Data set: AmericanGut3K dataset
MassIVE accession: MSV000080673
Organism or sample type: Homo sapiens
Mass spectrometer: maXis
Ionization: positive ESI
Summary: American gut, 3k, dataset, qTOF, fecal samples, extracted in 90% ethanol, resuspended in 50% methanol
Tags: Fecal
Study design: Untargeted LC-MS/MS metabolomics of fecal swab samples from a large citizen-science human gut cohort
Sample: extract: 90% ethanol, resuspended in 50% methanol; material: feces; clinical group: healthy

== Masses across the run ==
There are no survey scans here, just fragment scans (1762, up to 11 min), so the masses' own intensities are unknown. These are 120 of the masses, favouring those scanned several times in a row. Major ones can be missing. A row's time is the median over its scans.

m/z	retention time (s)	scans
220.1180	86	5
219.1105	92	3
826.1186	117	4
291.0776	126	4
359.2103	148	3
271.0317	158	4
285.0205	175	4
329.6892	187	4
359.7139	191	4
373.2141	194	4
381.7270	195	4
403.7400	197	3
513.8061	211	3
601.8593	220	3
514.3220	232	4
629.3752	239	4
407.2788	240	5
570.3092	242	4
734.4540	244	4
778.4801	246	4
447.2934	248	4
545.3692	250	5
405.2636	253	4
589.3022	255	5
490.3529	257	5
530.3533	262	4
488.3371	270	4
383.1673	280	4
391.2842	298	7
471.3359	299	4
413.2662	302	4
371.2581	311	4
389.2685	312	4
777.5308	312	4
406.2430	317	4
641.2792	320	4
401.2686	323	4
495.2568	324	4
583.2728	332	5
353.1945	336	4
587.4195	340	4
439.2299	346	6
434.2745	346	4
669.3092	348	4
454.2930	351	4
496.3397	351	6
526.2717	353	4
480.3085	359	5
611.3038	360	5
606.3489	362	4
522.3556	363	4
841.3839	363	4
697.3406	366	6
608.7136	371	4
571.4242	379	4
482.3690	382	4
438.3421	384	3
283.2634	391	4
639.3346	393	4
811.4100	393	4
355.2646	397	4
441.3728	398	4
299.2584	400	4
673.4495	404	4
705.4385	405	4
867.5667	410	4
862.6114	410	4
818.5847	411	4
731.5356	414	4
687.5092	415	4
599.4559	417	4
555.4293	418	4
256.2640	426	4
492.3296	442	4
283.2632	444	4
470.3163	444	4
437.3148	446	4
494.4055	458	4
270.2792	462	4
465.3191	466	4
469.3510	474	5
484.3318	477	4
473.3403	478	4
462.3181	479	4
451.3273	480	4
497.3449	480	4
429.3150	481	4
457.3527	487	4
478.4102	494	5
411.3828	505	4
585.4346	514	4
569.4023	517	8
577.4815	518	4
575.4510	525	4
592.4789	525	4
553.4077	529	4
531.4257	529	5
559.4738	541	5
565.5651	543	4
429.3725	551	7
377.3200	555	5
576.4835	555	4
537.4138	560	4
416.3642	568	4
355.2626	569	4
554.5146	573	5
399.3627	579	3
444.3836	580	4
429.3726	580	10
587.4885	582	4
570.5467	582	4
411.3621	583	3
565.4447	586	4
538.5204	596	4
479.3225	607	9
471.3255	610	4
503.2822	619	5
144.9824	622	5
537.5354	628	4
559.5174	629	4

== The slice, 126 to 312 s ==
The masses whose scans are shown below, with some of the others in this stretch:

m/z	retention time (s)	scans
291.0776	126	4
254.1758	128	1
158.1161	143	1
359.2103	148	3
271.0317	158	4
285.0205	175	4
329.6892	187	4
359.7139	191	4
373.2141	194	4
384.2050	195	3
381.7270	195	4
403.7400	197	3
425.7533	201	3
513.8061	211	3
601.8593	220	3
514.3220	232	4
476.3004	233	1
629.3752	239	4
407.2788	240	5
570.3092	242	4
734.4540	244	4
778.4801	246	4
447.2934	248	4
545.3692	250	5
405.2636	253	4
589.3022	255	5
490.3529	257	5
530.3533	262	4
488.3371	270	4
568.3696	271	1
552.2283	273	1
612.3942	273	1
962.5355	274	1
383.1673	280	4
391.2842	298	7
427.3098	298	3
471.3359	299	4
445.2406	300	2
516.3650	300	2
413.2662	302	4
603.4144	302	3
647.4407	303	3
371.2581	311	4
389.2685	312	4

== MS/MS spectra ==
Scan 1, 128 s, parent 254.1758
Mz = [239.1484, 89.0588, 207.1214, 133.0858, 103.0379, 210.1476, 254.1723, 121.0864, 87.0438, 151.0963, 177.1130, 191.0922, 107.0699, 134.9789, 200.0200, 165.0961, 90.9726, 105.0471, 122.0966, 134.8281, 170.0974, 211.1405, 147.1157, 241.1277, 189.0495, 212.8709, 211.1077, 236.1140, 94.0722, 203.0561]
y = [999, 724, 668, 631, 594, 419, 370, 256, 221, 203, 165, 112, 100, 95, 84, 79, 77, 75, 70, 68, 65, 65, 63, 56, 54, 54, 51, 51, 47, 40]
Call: Low-mass fragments fit 122.0966 C8H12N+, 121.0864 C5H13O3+, 107.0699 C4H11O3+, 103.0379 C4H7O3+, 89.0588 C4H9O2+, 87.0438 C4H7O2+. Possible markers: 89.0588 (polyethylene glycol unit). No confident formula. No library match.

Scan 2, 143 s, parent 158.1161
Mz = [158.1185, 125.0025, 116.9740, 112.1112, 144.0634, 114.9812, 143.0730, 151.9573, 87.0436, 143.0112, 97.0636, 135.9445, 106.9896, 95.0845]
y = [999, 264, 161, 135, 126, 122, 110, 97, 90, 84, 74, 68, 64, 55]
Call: Mass differences fit CH2O2 to 112.1112. Low-mass fragments fit 112.1112 C7H14N+, 95.0845 C7H11+, 87.0436 C4H7O2+. No confident formula. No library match.

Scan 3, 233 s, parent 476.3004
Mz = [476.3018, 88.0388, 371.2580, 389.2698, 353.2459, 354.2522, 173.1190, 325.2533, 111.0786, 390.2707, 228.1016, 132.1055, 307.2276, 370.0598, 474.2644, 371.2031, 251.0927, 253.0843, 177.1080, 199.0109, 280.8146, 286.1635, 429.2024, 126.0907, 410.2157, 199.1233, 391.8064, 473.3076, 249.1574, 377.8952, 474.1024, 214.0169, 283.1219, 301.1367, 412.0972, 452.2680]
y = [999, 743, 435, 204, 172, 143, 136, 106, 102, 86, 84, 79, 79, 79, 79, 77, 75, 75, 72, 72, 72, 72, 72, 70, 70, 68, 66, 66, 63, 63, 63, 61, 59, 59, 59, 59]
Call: Ion formula probably C27H42NO6+. Confidence 0.86.
Peak assignments:
  88.0388: C3H6NO2+
  126.0907: C7H12NO+
  173.1190: C12H15N+•
  228.1016: C14H14NO2+
  251.0927: C16H13NO2+•
  253.0843: C16H13O3+
  286.1635: C14H24NO5+
  307.2276: C19H31O3+
  325.2533: C23H33O+
  353.2459: C24H33O2+
  371.2580: C24H35O3+
  389.2698: C24H37O4+ loss of C3H5NO2
  476.3018: C27H42NO6+ precursor
Chance of each structure:
  0.07 Hydrocortamate, CCN(CC)CC(=O)OCC(=O)C1(O)CCC2C3CCC4=CC(=O)CCC4(C)C3C(O)CC21C as [M+H]+
  0.03 CC(=O)OC(CC=C1CCC2C(C)(CCC3C(C)(C)CCCC32C)OC1=O)C1=CC(=O)OC1 as [M+NH4]+
  0.90 other

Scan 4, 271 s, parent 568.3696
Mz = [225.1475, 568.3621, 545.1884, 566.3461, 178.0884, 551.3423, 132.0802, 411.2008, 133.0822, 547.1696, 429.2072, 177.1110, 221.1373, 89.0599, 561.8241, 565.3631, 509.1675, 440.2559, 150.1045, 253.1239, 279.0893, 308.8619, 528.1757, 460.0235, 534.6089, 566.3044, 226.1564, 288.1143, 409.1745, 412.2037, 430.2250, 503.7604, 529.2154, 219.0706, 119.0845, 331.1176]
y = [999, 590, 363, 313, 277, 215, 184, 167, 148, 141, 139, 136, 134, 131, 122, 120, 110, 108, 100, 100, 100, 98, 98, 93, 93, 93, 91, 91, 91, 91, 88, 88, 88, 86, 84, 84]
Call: Mass differences fit NH3 to 551.3423. Low-mass fragments fit 132.0802 C9H10N+, 119.0845 C9H11+, 89.0599 C4H9O2+. No confident formula. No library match.

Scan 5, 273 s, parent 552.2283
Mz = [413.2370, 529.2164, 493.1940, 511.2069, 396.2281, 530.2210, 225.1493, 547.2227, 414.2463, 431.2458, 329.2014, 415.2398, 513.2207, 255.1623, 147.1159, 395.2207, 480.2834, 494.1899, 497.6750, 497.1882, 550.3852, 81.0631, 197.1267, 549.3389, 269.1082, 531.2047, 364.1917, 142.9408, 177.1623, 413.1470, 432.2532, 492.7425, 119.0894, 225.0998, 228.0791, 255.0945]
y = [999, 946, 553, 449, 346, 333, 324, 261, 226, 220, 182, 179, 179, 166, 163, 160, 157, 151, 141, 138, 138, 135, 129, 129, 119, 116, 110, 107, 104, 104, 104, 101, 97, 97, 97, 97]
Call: Low-mass fragments fit 147.1159 C11H15+. No confident formula. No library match.

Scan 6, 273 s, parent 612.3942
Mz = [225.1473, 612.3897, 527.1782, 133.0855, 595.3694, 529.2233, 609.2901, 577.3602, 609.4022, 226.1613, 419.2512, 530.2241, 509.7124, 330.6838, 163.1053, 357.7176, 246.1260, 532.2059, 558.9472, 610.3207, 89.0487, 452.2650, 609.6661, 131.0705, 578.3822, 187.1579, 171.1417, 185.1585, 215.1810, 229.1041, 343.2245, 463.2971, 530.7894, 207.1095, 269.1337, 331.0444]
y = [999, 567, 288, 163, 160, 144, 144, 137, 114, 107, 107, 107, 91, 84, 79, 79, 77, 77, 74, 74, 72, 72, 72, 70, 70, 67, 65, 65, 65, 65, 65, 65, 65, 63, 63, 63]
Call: Mass differences fit NH3 to 595.3694. Low-mass fragments fit 131.0705 C6H11O3+. No confident formula. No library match.

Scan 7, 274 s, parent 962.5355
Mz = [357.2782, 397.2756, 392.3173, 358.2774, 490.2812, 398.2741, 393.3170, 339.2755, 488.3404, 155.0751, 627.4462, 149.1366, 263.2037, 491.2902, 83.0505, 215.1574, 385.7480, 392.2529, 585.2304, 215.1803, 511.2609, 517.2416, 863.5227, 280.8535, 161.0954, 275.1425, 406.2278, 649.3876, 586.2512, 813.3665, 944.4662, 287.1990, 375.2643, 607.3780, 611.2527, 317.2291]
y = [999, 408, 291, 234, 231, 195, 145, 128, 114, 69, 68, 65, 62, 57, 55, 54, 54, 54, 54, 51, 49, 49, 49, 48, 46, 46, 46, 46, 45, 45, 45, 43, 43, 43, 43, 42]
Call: Ion formula probably C48H84NO14S2+. This ion alone may not settle the call. Confidence 0.78.
Peak assignments:
  161.0954: C11H13O+
  215.1803: C16H23+
  263.2037: C14H31O2S+
  275.1425: C20H19O+
  287.1990: C19H27O2+
  317.2291: C21H33S+
  357.2782: C24H37O2+
  358.2774: C20H40NO2S+
  393.3170: C25H45OS+
  397.2756: C23H41O3S+
  488.3404: C26H50NO5S+
  511.2609: C37H35O2+

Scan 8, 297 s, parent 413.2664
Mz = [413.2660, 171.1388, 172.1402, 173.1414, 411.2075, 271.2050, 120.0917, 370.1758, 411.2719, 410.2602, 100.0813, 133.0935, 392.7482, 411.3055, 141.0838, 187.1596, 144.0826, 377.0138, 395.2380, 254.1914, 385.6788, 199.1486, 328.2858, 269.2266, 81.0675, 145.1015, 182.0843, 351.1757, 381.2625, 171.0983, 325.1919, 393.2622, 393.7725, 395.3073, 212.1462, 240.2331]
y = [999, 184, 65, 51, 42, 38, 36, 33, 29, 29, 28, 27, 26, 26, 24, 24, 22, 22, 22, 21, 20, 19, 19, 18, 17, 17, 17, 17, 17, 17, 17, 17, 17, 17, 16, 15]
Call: Ion formula probably C24H38NaO4+. A better scan would help confirm this.

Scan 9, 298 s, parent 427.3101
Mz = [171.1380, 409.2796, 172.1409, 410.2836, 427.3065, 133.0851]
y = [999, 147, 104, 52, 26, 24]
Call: Low-mass fragments fit 171.1380 C10H19O2+. Tentative formulas, best first: C22H43N4O2S+ 0.43. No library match.

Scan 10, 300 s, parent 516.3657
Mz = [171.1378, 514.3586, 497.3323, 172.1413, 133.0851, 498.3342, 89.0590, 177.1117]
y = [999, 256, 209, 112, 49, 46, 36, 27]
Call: Tentative formulas, best first: C31H50NO5+ 0.18. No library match.

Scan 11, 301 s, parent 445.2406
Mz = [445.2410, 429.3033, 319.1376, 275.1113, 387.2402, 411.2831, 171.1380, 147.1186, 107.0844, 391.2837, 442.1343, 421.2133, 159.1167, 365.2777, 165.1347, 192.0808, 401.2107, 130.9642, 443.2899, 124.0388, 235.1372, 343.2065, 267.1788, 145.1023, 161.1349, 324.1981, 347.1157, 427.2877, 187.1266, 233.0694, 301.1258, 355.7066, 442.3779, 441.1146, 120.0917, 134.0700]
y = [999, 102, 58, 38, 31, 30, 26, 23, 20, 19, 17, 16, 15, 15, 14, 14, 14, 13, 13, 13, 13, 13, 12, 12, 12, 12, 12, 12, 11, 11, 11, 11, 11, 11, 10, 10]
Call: Ion formula probably C20H38NaO9+. A better scan would help confirm this.

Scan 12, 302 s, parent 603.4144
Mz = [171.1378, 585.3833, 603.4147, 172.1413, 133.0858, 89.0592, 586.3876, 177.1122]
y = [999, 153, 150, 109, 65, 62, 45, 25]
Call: Low-mass fragments fit 89.0592 C4H9O2+. Tentative formulas, best first: C38H55N2O4+ 0.51. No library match.

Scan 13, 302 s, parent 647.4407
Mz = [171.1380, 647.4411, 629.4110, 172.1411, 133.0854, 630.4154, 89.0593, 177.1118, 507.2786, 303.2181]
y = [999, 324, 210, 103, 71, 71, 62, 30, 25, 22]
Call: Low-mass fragments fit 171.1380 C10H19O2+, 89.0593 C4H9O2+. No confident formula. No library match.

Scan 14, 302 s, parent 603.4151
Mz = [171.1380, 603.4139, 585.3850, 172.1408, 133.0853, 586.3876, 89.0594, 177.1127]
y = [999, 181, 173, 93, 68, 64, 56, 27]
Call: Low-mass fragments fit 171.1380 C10H19O2+, 89.0594 C4H9O2+. No confident formula. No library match.

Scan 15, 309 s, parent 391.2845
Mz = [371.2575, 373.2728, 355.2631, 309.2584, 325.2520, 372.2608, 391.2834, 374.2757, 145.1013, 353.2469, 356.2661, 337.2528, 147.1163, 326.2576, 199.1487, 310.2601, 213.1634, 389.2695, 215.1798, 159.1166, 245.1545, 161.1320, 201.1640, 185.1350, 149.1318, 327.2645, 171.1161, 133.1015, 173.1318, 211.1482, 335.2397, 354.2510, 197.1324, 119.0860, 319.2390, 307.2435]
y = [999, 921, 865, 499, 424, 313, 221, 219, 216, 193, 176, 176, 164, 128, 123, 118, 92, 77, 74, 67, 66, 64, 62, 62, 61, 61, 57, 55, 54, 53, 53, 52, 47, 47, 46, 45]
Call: The ion is C24H39O4+. Confidence 1.00.
Peak assignments:
  119.0860: C9H11+
  133.1015: C10H13+
  145.1013: C11H13+
  147.1163: C11H15+
  149.1318: C11H17+
  159.1166: C12H15+
  161.1320: C12H17+
  171.1161: C13H15+
  173.1318: C13H17+
  197.1324: C15H17+
  199.1487: C15H19+
  201.1640: C15H21+
  211.1482: C16H19+
  213.1634: C16H21+
  215.1798: C16H23+
  245.1545: C16H21O2+
  309.2584: C23H33+
  325.2520: C23H33O+
  337.2528: C24H33O+ loss of 3 H2O
  355.2631: C24H35O2+ loss of 2 H2O
  373.2728: C24H37O3+ loss of H2O
  391.2834: C24H39O4+ precursor

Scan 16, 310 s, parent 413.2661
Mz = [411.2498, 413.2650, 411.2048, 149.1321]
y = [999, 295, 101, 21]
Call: The ion is C24H38NaO4+.

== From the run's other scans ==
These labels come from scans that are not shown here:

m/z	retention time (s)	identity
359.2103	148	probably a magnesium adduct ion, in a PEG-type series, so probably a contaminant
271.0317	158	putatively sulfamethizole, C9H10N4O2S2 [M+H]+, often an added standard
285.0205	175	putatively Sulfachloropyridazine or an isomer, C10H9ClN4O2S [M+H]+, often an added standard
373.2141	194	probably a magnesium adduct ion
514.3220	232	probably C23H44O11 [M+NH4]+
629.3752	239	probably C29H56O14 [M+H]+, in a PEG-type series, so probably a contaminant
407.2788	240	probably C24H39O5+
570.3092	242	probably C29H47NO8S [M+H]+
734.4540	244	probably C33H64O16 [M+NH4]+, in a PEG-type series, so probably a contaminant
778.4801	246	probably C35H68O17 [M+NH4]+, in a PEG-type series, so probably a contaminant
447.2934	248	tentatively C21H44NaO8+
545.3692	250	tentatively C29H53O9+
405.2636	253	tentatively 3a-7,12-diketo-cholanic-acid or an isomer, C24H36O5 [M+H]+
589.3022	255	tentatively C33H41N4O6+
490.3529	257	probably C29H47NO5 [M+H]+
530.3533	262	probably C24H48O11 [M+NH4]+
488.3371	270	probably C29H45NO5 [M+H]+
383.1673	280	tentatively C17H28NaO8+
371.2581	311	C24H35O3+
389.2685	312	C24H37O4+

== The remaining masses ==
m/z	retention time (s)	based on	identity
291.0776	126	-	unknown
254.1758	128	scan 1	unknown
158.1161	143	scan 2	unknown
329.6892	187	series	probably an ethoxylated polymer, in a series 44.026 Da apart in neutral mass
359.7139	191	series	probably an ethoxylated polymer, in a series 44.026 Da apart in neutral mass
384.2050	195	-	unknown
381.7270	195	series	probably an ethoxylated polymer, in a series 44.026 Da apart in neutral mass
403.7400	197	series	probably an ethoxylated polymer, in a series 44.026 Da apart in neutral mass
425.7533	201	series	probably an ethoxylated polymer, in a series 44.026 Da apart in neutral mass
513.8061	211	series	probably an ethoxylated polymer, in a series 44.026 Da apart in neutral mass
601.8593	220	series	probably an ethoxylated polymer, in a series 44.026 Da apart in neutral mass
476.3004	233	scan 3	tentatively C27H42NO6+
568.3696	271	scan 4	unknown
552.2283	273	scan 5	unknown
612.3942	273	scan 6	unknown
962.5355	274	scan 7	tentatively C48H84NO14S2+
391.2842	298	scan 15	C24H39O4+
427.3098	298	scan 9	unknown
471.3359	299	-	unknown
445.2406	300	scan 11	tentatively C20H38NaO9+
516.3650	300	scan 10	unknown
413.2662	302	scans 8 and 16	tentatively C24H38NaO4+
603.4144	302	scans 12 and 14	unknown
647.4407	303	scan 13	unknown